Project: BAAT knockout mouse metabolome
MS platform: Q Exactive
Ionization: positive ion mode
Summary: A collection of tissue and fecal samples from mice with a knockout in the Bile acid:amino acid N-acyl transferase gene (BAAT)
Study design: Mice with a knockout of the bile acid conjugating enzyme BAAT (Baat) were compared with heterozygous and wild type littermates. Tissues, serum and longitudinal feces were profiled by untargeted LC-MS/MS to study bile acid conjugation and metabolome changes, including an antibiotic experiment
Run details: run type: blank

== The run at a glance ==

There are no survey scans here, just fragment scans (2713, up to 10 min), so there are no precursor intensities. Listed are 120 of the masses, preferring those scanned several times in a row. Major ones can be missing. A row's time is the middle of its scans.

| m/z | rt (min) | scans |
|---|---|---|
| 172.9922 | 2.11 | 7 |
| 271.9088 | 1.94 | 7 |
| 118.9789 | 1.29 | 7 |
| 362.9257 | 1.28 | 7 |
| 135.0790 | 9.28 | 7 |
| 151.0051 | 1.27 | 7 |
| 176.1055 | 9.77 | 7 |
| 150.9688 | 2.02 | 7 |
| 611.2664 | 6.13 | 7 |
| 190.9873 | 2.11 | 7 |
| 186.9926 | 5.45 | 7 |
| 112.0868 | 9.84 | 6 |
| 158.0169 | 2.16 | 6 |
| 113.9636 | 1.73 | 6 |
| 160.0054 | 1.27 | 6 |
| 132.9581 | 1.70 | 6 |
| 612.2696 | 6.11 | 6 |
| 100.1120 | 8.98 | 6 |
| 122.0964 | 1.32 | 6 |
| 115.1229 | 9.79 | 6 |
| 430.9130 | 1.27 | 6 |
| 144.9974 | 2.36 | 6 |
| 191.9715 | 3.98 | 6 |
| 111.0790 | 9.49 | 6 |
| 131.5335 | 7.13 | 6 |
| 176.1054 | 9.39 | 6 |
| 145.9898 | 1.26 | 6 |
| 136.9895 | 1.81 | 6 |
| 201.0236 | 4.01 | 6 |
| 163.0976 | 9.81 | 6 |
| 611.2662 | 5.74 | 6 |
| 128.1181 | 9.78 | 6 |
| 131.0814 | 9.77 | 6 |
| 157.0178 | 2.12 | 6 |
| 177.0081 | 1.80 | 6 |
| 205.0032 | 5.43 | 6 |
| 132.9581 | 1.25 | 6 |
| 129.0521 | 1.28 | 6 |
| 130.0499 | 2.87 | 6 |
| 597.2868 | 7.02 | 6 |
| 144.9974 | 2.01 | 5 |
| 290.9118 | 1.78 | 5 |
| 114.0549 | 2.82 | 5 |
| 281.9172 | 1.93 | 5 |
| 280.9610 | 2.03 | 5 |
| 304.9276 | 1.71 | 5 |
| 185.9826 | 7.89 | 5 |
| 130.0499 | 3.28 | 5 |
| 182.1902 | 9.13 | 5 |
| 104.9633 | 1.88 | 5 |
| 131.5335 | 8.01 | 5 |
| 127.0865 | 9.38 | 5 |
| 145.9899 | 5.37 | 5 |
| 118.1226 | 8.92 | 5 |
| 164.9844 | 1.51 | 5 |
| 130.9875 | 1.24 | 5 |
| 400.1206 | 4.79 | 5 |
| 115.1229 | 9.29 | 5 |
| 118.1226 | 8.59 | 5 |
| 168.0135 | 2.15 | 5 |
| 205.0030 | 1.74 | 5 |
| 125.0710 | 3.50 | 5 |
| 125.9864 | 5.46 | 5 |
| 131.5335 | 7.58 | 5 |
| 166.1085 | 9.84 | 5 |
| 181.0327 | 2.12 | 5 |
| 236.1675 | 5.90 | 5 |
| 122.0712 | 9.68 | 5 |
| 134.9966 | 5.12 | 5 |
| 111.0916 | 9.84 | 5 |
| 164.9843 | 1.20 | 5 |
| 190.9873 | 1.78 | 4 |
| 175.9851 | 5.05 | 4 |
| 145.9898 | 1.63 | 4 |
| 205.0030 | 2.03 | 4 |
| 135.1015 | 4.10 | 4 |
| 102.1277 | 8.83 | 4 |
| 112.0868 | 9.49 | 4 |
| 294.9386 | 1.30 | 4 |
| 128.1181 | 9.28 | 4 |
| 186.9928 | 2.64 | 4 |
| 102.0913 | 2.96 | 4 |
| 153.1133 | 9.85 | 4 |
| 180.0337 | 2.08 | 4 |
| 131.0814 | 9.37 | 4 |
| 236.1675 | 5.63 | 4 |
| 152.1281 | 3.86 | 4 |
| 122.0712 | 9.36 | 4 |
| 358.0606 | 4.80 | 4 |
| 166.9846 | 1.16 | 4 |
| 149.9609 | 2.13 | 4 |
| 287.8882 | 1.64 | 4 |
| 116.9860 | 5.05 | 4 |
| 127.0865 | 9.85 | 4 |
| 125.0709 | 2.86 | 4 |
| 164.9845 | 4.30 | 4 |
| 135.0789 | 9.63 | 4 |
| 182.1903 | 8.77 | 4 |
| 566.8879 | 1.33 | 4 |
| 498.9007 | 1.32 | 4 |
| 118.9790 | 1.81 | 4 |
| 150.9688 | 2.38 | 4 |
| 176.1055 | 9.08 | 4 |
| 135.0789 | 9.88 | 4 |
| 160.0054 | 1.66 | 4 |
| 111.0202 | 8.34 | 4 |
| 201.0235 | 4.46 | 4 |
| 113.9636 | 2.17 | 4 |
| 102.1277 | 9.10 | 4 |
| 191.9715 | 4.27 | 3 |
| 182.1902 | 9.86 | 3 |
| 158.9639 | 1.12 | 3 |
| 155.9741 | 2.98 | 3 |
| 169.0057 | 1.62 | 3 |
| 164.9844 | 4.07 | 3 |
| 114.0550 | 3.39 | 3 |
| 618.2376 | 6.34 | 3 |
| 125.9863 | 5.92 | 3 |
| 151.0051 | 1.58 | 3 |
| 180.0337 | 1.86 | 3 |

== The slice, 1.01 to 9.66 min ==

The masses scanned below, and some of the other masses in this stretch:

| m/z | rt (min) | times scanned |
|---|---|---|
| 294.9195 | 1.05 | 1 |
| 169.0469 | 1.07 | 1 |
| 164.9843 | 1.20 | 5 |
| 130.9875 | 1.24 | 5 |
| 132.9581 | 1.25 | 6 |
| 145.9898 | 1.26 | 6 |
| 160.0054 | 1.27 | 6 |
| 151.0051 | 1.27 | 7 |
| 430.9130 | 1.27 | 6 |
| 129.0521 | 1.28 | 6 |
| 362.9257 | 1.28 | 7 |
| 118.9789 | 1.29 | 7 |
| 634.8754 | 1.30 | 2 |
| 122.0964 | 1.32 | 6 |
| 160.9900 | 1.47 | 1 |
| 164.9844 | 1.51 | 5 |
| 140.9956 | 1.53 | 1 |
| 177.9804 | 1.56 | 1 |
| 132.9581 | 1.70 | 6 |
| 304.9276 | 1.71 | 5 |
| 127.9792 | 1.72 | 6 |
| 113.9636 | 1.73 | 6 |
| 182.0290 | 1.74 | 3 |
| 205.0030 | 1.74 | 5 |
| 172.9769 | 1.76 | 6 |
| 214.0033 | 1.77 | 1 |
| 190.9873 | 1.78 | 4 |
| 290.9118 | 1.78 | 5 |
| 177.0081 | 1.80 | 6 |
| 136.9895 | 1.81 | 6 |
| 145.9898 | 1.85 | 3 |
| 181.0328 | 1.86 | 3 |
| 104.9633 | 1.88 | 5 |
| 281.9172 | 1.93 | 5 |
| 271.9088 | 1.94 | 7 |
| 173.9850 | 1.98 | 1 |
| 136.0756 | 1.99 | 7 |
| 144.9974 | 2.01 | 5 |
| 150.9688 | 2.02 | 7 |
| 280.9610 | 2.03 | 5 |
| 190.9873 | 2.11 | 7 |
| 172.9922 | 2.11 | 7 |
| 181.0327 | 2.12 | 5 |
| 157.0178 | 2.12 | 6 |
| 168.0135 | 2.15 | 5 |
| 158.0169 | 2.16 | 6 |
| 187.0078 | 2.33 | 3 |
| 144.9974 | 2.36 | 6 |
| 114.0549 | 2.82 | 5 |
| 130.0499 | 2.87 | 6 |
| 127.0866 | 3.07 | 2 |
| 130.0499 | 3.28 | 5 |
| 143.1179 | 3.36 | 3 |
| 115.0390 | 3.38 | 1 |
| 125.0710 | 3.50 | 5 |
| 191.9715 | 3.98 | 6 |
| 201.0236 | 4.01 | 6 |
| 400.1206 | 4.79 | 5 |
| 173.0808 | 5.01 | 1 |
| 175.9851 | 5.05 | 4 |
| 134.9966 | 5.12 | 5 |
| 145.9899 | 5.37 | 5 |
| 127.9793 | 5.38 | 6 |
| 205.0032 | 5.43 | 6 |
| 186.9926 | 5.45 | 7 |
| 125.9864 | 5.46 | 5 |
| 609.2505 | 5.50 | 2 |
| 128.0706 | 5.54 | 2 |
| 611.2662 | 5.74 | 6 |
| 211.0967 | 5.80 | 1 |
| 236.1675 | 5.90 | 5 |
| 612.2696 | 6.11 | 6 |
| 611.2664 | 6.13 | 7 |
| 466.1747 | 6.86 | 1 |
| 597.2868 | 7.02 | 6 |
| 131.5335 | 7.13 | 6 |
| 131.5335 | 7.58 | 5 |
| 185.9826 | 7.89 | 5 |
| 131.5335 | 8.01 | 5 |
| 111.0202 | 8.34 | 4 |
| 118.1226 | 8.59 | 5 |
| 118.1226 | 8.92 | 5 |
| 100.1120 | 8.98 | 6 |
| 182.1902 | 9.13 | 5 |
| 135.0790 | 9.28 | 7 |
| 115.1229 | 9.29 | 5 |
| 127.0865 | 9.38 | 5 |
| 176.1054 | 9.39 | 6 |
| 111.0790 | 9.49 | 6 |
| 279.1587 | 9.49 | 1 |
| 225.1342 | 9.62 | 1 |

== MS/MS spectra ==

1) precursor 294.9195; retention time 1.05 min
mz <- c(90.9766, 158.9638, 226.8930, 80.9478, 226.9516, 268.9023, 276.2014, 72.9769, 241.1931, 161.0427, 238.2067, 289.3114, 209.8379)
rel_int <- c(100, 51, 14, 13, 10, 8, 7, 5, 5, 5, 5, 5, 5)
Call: Likely inorganic or metal-containing ion.

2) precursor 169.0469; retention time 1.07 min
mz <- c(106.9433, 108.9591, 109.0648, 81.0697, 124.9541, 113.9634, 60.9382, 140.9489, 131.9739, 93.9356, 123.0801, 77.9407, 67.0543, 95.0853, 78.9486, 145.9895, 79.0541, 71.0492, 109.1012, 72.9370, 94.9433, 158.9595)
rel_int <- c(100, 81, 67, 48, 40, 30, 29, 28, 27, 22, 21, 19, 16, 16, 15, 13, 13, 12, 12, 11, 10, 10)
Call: Tentative composition C6H10NaO4+. The call may need more than this one scan. Some main peaks are unassigned, so the spectrum may be mixed.

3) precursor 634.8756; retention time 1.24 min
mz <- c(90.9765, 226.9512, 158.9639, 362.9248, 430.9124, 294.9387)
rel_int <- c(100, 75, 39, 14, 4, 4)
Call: Likely salt cluster ion.

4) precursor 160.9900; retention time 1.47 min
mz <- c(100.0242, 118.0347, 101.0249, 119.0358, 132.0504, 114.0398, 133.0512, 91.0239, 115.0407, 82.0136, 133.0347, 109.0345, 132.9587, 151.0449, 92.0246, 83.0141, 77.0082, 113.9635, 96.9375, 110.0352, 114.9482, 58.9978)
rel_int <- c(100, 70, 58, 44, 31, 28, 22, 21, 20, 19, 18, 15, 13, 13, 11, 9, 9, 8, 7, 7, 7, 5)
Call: Losses from the precursor: C2H4 to 132.9587.

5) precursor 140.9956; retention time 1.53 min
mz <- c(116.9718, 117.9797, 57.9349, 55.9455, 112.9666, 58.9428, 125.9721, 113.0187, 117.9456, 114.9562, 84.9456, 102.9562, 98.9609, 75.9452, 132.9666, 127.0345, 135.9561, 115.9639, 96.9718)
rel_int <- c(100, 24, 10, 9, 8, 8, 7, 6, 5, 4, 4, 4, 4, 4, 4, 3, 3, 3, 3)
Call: Likely inorganic or metal-containing ion.

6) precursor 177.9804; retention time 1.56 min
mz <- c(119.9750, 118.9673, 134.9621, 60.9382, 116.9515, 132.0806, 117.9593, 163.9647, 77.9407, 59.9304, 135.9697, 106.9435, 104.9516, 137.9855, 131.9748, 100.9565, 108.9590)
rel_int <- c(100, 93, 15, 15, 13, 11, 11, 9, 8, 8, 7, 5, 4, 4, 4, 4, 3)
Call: Likely inorganic or metal-containing ion. This scan alone may not settle the call.

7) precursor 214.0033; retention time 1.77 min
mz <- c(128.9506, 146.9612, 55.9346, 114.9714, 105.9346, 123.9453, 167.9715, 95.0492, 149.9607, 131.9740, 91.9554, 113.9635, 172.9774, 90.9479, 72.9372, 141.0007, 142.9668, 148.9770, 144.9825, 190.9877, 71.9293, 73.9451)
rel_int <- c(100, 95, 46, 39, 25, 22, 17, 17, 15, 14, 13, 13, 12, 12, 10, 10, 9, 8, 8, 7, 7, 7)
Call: Likely inorganic or metal-containing ion.

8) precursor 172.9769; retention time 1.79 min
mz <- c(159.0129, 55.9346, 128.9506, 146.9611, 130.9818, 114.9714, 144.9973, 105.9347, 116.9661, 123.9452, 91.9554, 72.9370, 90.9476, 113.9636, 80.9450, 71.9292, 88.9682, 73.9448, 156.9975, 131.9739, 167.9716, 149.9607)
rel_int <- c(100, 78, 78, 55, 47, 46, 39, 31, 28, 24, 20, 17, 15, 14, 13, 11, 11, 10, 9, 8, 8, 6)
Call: Likely inorganic or metal-containing ion.

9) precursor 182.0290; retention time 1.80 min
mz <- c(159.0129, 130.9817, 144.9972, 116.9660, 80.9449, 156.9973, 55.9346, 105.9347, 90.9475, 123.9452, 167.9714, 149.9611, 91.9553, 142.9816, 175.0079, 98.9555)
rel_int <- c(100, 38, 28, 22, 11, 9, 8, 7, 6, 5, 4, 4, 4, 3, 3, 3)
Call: Likely inorganic or metal-containing ion.

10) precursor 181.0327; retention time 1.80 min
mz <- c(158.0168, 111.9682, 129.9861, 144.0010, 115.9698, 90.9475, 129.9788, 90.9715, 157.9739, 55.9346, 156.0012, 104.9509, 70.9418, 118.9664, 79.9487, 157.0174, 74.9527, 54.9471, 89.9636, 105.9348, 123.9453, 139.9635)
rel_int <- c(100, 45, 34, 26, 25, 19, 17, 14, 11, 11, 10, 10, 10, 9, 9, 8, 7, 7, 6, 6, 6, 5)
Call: Likely inorganic or metal-containing ion.

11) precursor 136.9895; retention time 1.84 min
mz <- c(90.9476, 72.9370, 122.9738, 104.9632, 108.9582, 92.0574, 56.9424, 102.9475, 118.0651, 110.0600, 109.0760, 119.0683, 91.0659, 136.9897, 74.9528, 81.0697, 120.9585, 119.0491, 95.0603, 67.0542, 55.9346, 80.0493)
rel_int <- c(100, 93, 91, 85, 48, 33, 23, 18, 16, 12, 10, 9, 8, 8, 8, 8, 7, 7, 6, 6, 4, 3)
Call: Likely inorganic or metal-containing ion.

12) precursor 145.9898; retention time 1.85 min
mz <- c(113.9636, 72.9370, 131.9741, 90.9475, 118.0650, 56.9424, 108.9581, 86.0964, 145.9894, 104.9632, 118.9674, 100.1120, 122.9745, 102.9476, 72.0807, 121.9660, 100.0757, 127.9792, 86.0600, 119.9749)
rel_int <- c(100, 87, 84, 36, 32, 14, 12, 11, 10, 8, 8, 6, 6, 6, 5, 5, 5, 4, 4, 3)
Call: Likely inorganic or metal-containing ion.

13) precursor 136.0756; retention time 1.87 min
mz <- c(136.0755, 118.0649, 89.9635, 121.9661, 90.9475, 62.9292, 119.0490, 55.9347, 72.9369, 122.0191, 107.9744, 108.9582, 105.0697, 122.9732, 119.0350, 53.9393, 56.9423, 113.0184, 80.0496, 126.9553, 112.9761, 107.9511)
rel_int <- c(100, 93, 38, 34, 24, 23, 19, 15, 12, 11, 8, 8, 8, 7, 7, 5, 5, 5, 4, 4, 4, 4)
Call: Losses from the precursor: NH3 to 119.0490, H2O to 118.0649. Assigned product ions: 119.0490 C8H7O+, 118.0649 C8H8N+, 80.0496 C5H6N+. Ion formula C8H10NO+; adduct and structure open.

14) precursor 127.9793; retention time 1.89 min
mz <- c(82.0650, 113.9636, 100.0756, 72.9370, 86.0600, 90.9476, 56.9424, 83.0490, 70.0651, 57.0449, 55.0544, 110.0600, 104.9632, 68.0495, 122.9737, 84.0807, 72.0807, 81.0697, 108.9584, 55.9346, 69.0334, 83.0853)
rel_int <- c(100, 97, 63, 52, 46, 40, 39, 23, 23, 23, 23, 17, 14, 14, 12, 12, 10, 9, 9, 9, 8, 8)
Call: Likely inorganic or metal-containing ion. This scan alone may not settle the call.

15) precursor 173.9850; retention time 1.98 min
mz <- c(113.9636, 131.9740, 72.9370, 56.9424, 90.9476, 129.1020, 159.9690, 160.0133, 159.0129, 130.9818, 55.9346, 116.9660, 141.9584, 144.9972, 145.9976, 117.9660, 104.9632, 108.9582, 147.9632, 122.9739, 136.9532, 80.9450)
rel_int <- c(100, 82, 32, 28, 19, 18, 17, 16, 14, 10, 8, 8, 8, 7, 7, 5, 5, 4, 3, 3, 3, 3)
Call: Likely inorganic or metal-containing ion.

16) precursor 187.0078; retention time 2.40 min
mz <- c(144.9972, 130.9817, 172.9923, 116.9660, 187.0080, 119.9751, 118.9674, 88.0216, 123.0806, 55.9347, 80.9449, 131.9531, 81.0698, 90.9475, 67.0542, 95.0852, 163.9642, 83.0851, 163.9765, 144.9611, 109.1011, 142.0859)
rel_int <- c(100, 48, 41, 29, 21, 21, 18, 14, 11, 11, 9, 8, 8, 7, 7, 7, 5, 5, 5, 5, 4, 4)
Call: Likely inorganic or metal-containing ion. This scan alone may not settle the call.

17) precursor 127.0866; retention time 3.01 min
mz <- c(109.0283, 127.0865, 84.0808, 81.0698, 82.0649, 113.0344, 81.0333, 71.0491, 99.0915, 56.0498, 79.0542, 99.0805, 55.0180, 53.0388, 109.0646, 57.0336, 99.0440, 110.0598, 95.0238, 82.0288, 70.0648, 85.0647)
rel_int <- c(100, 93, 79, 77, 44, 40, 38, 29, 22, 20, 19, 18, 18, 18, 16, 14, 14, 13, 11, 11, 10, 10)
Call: Losses from the precursor: NH3 to 110.0598, CO to 99.0915, HNCO to 84.0808, CH3NO to 82.0649. Assigned ions: 84.0808 C5H10N+, 82.0649 C5H8N+. Ion C6H11N2O+, likely [M+H]+ of C6H10N2O; structure open.
Structure candidates for C6H10N2O [M+H]+, most likely first:
- C=CC1NC(=O)NC1C (in silico): 0.10
- 4-ethyl-5,6-dihydro-1H-pyrimidin-2-one, CCC1=NC(=O)NCC1: 0.07
- none of these: 0.83

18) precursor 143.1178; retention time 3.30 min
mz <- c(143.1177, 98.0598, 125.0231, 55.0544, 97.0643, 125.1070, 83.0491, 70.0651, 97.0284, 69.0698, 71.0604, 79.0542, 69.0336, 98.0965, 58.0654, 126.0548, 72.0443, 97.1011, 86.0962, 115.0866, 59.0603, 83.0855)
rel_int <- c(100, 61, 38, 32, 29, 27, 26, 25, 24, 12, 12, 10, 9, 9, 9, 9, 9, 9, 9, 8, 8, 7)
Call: Losses from the precursor: H2O to 125.1070, C2H4 to 115.0866, CH3NO to 98.0965, C2H7N to 98.0598. Fragments: 98.0598 C5H8NO+, 55.0544 C4H7+. Ion C7H15N2O+, likely [M+H]+ of C7H14N2O; structure open.

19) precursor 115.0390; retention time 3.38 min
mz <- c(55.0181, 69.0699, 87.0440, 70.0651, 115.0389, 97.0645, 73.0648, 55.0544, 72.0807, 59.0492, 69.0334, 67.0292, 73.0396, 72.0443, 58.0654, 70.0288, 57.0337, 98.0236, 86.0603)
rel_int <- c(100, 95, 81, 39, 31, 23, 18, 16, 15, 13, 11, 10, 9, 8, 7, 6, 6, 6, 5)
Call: Losses from the precursor: CO to 87.0440, CH2O2 to 69.0334, C2H4O2 to 55.0181. Small ions: 87.0440 C4H7O2+, 69.0334 C4H5O+, 59.0492 C3H7O+, 55.0544 C4H7+, 55.0181 C3H3O+.

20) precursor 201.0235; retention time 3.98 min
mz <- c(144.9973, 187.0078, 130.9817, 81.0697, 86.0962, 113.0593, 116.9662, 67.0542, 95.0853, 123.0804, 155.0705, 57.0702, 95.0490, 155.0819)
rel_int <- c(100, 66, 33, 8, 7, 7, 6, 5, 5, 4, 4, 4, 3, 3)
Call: Unknown.

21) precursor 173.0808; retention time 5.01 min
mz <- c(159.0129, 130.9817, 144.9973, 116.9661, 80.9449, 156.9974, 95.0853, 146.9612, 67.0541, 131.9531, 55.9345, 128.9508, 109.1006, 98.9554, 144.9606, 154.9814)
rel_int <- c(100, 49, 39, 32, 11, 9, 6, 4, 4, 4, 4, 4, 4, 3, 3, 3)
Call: Tentative composition C8H13O4+. Possibly formed in the source. Some main peaks are unassigned, so the spectrum may be mixed.

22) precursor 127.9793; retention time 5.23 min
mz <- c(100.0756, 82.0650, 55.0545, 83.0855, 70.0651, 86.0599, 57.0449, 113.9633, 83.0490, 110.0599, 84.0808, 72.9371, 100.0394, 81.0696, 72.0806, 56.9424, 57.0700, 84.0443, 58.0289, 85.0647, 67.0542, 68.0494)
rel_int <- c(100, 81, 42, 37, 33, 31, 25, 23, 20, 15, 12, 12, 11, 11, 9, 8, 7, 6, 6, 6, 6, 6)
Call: No confident match or formula.

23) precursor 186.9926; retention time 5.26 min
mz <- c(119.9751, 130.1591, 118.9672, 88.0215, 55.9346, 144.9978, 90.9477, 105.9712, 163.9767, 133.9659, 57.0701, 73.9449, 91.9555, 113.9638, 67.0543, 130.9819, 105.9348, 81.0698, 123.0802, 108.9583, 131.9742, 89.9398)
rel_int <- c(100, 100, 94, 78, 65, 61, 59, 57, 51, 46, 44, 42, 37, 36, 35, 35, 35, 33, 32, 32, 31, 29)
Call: Likely inorganic or metal-containing ion. This scan alone may not settle the call.

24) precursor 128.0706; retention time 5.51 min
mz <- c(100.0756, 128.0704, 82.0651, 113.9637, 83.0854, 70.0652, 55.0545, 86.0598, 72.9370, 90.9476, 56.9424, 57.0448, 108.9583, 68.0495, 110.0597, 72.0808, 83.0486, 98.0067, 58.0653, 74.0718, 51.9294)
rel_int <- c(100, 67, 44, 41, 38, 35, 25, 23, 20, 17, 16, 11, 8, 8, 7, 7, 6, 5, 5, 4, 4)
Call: Losses from the precursor: CO to 100.0756, C2H2O to 86.0598, CH2O2 to 82.0651. Assigned product ions: 100.0756 C5H10NO+, 86.0598 C4H8NO+, 82.0651 C5H8N+, 70.0652 C4H8N+, 68.0495 C4H6N+, 55.0545 C4H7+. Ion C6H10NO2+, likely [M+H]+ of C6H9NO2; structure open.

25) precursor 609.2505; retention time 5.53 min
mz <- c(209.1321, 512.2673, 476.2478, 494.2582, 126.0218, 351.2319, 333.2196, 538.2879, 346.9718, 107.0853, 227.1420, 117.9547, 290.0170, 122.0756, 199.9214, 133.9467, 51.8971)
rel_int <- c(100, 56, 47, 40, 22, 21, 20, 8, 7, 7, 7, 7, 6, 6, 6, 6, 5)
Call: Assigned ions: 512.2673 C26H42NO7S+, 476.2478 C22H38NO10+, 126.0218 C2H8NO3S+. Tentative composition C26H45N2O10S2+. Likely class: Steroids and steroid derivatives.
Structure candidates for C26H41NO10S2 [M+NH4]+, most likely first:
- CC(CCC(=O)NCCS(=O)(=O)O)C1CCC2C3C(=O)CC4CC(=O)CCC4(C)C3CC(OS(=O)(=O)O)C12C (in silico): 0.11
- CC(CCC(=O)NCCS(=O)(=O)O)C1CCC2C3C(OS(=O)(=O)O)CC4=CC(=O)CCC4(C)C3CC(O)C12C (in silico): 0.04
- none of these: 0.85

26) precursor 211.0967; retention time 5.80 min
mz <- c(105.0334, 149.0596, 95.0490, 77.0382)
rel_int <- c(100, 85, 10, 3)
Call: Fragments: 149.0596 C9H9O2+, 105.0334 C7H5O+, 95.0490 C6H7O+. [M+H]+ of C11H14O4; a weak lead is 2-(2-Hydroxyethoxy)ethyl benzoate, O=C(OCCOCCO)c1ccccc1 or something close to it. Likely class: Benzene and substituted derivatives.
Structure candidates for C11H14O4 [M+H]+, most likely first:
- 2-(2-Hydroxyethoxy)ethyl benzoate, O=C(OCCOCCO)c1ccccc1: 0.44
- none of these: 0.56

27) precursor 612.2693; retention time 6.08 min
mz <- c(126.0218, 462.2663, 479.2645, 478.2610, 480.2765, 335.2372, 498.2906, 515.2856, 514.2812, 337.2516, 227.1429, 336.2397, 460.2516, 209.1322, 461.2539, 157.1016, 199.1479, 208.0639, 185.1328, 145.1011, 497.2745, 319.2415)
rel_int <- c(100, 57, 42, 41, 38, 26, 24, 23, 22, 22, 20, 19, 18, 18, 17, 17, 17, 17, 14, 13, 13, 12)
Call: Ion C26H47N2O10S2+, likely [M+NH4]+ of C26H43NO10S2; structure open. The selected precursor is its M+1 isotope peak.

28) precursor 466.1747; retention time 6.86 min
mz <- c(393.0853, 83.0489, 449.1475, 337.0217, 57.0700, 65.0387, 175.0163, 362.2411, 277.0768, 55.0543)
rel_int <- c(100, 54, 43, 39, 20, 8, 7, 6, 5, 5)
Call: Losses from the precursor: NH3 to 449.1475. Small ions: 83.0489 C5H7O+, 65.0387 C5H5+, 57.0700 C4H9+, 55.0543 C4H7+.

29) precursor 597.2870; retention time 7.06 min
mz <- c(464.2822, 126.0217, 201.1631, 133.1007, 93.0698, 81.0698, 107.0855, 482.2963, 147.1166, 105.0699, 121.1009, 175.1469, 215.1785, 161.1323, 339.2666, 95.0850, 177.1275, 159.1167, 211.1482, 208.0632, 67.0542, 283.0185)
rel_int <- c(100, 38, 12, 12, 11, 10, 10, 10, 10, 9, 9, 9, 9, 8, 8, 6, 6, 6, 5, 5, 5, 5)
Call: Assigned product ions: 201.1631 C15H21+, 126.0217 C2H8NO3S+. Ion formula C26H49N2O9S2+; adduct and structure open.

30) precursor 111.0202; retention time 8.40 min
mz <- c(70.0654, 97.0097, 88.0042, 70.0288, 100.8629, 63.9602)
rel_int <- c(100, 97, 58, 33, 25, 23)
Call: Unassigned.

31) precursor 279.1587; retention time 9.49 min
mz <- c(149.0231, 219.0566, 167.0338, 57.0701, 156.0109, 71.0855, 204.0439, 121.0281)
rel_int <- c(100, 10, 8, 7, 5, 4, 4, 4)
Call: Fragments: 167.0338 C8H7O4+, 149.0231 C8H5O3+, 71.0855 C5H11+, 57.0701 C4H9+. Tentatively MEHP, CCCCC(CC)COC(=O)c1ccccc1C(=O)O (C16H22O4, [M+H]+).
Structure candidates for C16H22O4 [M+H]+, most likely first:
- MEHP, CCCCC(CC)COC(=O)c1ccccc1C(=O)O: 0.65
- Octyl hydrogen phthalate, CCCCCCCCOC(=O)c1ccccc1C(=O)O: 0.04
- none of these: 0.31

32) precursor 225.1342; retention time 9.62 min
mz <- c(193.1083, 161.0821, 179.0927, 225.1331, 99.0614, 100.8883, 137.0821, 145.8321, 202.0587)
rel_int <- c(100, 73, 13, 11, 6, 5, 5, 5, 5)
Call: Losses from the precursor: CH4O to 193.1083, C2H6O to 179.0927. Assigned ions: 193.1083 C9H13N4O+, 179.0927 C8H11N4O+, 161.0821 C8H9N4+, 137.0821 C6H9N4+. Tentatively COC(CNc1c(C#N)c(C)nn1C)OC (C10H16N4O2, [M+H]+).
Structure candidates for C10H16N4O2 [M+H]+, most likely first:
- COC(CNc1c(C#N)c(C)nn1C)OC: 0.56
- none of these: 0.44

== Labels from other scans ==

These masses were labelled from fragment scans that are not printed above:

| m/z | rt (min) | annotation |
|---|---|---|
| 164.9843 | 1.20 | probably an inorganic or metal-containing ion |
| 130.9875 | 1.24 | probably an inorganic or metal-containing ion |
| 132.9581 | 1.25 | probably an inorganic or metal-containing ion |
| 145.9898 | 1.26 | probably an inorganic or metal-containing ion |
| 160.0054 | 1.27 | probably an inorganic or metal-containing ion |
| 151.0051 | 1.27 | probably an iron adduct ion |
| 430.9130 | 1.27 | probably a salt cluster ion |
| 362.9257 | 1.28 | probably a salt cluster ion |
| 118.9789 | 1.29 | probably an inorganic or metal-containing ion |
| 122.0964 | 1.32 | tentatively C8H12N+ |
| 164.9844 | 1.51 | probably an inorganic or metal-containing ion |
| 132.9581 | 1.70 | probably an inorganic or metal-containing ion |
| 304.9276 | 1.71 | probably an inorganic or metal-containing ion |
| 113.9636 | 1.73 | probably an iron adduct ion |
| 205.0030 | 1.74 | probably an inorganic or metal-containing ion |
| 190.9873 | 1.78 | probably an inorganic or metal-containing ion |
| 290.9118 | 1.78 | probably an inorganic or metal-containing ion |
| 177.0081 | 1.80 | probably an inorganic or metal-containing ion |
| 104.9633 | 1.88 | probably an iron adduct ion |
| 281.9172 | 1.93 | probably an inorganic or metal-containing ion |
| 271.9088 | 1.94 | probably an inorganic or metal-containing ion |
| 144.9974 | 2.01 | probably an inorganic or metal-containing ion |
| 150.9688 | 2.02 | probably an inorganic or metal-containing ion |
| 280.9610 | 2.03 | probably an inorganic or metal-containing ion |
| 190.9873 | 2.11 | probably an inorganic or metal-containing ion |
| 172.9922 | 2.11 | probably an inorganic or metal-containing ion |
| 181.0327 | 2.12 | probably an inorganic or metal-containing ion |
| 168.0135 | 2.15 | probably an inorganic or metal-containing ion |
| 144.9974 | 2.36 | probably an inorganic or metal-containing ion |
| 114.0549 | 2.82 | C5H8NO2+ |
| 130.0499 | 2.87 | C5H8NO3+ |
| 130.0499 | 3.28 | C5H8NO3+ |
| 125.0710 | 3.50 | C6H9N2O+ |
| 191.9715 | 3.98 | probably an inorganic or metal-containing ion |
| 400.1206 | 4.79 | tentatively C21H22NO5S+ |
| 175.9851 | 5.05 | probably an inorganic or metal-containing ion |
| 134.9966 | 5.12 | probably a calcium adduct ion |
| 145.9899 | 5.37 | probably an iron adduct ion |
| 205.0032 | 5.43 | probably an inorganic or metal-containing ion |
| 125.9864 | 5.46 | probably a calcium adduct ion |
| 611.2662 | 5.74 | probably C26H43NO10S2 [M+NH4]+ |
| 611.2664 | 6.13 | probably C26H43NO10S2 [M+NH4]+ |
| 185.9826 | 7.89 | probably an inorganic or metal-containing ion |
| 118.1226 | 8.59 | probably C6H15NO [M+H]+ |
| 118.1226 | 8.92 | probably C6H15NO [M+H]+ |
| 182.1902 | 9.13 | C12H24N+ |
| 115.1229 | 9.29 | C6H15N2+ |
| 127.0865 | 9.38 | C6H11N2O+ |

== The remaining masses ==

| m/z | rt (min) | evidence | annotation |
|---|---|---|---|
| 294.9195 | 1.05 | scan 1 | probably an inorganic or metal-containing ion |
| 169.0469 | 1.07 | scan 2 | tentatively C6H10NaO4+ (the spectrum may be mixed) |
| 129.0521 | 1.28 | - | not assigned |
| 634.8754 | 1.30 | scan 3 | probably a salt cluster ion |
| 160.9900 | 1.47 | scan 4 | not assigned |
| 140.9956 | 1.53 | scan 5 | probably an inorganic or metal-containing ion |
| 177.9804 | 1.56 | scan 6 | probably an inorganic or metal-containing ion |
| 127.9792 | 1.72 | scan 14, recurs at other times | probably an inorganic or metal-containing ion (perhaps background, or a peak's tail) |
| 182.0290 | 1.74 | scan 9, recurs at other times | probably an inorganic or metal-containing ion (perhaps background, or a peak's tail) |
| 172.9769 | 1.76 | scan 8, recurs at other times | probably an inorganic or metal-containing ion (perhaps background, or a peak's tail) |
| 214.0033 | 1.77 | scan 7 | probably an inorganic or metal-containing ion |
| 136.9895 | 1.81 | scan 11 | probably an inorganic or metal-containing ion |
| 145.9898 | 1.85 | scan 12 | probably an inorganic or metal-containing ion |
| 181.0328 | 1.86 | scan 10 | probably an inorganic or metal-containing ion |
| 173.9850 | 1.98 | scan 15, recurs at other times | probably an inorganic or metal-containing ion (perhaps background, or a peak's tail) |
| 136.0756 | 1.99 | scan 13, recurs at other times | probably C8H10NO+ (perhaps background, or a peak's tail) |
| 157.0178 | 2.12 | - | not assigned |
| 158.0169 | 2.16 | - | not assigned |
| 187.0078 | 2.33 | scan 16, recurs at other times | probably an inorganic or metal-containing ion (perhaps background, or a peak's tail) |
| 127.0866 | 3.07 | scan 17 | probably C6H10N2O [M+H]+ |
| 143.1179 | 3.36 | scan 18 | probably C7H14N2O [M+H]+ |
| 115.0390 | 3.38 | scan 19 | not assigned |
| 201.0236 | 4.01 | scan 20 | not assigned |
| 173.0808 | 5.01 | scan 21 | tentatively C8H13O4+ (the spectrum may be mixed) |
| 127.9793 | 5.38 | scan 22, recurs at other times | not assigned (perhaps background, or a peak's tail) |
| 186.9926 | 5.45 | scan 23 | probably an inorganic or metal-containing ion |
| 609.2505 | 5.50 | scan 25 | tentatively C26H45N2O10S2+ |
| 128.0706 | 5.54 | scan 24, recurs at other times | probably C6H9NO2 [M+H]+ (perhaps background, or a peak's tail) |
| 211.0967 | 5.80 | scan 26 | tentatively 2-(2-Hydroxyethoxy)ethyl benzoate or an isomer, C11H14O4 [M+H]+, usually a lab contaminant |
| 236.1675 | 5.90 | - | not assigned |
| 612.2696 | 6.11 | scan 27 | perhaps an isotope peak of C26H47N2O10S2+ |
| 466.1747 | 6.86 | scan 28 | not assigned |
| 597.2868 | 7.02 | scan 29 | C26H49N2O9S2+ |
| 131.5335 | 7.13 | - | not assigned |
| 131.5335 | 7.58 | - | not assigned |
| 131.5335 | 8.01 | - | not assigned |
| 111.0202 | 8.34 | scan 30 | not assigned |
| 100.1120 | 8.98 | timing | probably [M+H-H2O]+ of the molecule that gives 118.1226 (C6H15NO) |
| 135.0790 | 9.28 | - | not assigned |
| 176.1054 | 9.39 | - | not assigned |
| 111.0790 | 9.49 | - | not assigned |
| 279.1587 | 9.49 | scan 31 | tentatively MEHP, C16H22O4 [M+H]+, usually a lab contaminant |
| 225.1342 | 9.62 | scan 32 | tentatively COC(CNc1c(C#N)c(C)nn1C)OC, C10H16N4O2 [M+H]+ |

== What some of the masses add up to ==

- At 8.92 min, 2 masses probably come from one molecule, C6H15NO: 118.1226 [M+H]+ and 100.1120 [M+H-H2O]+.